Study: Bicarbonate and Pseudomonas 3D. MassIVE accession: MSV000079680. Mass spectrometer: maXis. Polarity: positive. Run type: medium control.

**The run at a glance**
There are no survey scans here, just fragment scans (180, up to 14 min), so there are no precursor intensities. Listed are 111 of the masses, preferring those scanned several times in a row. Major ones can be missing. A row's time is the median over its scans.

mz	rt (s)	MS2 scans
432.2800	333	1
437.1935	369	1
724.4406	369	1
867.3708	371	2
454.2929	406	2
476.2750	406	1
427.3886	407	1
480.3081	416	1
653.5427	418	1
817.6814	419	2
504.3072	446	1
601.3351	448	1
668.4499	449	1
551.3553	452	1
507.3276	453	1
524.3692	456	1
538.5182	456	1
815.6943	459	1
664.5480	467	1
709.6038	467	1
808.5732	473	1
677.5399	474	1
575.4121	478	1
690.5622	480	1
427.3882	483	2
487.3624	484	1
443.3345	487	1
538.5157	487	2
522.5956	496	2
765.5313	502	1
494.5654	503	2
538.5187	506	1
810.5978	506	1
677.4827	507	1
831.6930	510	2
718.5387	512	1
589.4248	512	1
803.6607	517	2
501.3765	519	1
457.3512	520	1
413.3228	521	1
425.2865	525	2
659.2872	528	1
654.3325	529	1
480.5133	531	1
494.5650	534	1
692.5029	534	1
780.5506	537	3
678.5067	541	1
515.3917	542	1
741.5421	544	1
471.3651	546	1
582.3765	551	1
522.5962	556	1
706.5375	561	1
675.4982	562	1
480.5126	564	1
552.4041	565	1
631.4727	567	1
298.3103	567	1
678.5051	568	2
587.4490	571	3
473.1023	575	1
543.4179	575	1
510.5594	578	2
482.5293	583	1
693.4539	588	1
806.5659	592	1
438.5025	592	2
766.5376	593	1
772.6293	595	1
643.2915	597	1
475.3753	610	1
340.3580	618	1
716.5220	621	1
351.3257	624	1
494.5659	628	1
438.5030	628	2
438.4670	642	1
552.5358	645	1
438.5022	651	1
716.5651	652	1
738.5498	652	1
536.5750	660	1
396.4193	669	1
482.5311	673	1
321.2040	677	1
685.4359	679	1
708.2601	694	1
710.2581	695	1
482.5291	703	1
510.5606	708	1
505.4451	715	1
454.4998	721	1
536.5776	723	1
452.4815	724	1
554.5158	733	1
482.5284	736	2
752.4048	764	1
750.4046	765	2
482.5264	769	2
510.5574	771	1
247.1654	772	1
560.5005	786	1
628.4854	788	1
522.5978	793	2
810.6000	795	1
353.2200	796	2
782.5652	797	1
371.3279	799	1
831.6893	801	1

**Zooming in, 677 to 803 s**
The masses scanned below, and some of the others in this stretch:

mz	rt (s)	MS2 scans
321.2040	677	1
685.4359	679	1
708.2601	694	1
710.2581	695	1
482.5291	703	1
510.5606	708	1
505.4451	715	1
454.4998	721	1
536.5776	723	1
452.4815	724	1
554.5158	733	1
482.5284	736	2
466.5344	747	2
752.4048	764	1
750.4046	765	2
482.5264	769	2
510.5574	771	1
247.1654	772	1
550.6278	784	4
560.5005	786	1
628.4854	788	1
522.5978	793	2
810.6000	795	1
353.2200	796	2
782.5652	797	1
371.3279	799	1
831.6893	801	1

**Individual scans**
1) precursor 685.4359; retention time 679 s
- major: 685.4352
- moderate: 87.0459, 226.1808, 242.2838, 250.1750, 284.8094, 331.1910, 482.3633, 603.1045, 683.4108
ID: Ion formula probably C42H63NaO4P+. Another ion of the same compound would help confirm this.

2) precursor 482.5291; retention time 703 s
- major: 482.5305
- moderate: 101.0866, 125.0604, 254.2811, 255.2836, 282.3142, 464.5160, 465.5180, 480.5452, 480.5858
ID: Ion formula probably C32H68NO+. A better scan would help confirm this.

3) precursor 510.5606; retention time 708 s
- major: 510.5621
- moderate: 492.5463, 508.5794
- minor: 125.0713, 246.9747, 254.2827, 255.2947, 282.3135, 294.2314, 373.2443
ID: Ion formula probably C34H72NO+.

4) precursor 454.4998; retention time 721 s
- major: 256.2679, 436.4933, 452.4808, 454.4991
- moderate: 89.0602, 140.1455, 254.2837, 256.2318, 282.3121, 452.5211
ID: Ion formula probably C30H64NO+. Much of the strong signal is not assigned to this ion.

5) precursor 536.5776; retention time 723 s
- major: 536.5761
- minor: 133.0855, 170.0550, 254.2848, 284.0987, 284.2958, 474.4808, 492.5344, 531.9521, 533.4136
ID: Ion formula probably C36H74NO+. A better scan would help confirm this.

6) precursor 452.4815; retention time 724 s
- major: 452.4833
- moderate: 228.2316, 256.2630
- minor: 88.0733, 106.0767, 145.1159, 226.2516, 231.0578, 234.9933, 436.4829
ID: Ion formula probably C30H62NO+. A better scan would help confirm this.

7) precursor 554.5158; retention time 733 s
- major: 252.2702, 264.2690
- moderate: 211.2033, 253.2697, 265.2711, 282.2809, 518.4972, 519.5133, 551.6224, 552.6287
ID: Likely the lipid Cer 34:1;O3 (C34H67NO4, [M+H]+).
Fragment ions: 252.2702 C17H34N+; 264.2690 C18H34N+; 282.2809 C18H36NO+

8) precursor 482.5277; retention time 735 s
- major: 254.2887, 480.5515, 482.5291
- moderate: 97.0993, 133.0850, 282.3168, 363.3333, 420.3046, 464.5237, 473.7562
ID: Unknown.

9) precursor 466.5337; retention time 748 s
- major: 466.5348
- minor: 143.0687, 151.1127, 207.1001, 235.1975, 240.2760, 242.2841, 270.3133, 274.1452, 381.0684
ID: Ion formula probably C32H68N+.

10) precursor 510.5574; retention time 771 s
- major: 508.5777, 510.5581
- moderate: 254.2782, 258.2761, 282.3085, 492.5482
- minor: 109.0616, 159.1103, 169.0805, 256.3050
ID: Ion formula probably C34H72NO+. A better scan would help confirm this.

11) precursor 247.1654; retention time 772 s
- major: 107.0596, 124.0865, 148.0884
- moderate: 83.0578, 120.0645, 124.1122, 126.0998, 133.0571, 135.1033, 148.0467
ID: Ion formula probably C12H19N6+. A better scan would help confirm this.
Fragment ions: 107.0596 C6H7N2+; 124.0865 C6H10N3+; 124.1122 C8H14N+; 135.1033 C9H13N+•

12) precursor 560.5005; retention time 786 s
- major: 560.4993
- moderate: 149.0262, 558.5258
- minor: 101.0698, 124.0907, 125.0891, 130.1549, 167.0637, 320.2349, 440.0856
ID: The ion is C34H67NNaO3+. Another ion of the same compound would help confirm this.

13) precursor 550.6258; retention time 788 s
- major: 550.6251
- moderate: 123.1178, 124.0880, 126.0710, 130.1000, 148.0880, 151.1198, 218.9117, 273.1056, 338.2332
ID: Ion formula probably C38H80N+. A better scan would help confirm this. Much of the strong signal is not assigned to this ion.

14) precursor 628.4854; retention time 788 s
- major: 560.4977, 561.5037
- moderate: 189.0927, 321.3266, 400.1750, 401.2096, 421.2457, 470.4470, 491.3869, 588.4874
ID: No confident match or formula.

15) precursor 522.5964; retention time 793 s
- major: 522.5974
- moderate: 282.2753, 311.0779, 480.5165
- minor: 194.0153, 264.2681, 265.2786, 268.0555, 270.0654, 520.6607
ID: Ion formula probably C36H76N+.

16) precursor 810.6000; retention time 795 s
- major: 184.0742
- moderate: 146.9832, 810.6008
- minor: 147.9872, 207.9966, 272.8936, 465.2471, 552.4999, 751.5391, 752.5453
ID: Likely the lipid PC 38:4 (C46H84NO8P, [M+H]+).
Fragment ions: 146.9832 C4H4O4P+; 552.4999 C34H66NO4+; 810.6008 precursor

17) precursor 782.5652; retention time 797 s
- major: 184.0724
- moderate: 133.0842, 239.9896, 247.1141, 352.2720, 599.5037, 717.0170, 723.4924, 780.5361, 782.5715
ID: Ion formula probably C42H82NNaO8P+. A better scan would help confirm this.
Fragment ions: 723.4924 C39H73NaO8P+ loss of C3H9N; 782.5715 precursor

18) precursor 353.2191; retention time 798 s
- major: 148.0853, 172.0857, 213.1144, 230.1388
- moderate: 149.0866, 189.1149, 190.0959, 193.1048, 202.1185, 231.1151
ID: Ranked ion formulas (unconfirmed): C17H29N4O4+, score 0.10.

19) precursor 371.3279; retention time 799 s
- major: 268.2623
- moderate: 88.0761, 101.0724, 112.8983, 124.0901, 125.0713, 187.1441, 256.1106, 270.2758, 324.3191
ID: Small ions: 88.0761 C4H10NO+. Ranked ion formulas (unconfirmed): C21H43N2O3+, score 0.26.

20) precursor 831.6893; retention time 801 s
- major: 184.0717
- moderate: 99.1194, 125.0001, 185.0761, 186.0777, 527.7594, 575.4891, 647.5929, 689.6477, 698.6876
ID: Ion formula probably C47H96N2O7P+. A better scan would help confirm this.
Fragment ions: 125.0001 C2H6O4P+; 184.0717 C5H15NO4P+

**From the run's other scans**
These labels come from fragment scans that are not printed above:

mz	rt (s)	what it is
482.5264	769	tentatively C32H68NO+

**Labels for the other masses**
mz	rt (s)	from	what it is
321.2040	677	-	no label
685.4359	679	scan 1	tentatively C42H63NaO4P+
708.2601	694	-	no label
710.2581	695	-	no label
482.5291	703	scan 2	tentatively C32H68NO+
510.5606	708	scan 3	tentatively C34H72NO+
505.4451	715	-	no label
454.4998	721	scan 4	tentatively C30H64NO+ (the spectrum may be mixed)
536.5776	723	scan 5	tentatively C36H74NO+
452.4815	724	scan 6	tentatively C30H62NO+
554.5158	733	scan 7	likely Cer 34:1;O3, C34H67NO4 [M+H]+
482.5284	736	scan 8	no label
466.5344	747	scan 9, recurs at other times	tentatively C32H68N+ (perhaps background, or a peak's tail)
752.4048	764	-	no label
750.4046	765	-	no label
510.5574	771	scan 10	tentatively C34H72NO+
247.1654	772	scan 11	tentatively C12H19N6+
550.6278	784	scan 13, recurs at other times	tentatively C38H80N+ (the spectrum may be mixed) (perhaps background, or a peak's tail)
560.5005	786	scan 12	probably C34H67NNaO3+
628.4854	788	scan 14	no label
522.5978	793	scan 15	tentatively C36H76N+
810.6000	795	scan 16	likely PC 38:4, C46H84NO8P [M+H]+
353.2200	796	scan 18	no label
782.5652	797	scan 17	tentatively C42H82NNaO8P+
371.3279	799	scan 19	no label
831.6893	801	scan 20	tentatively C47H96N2O7P+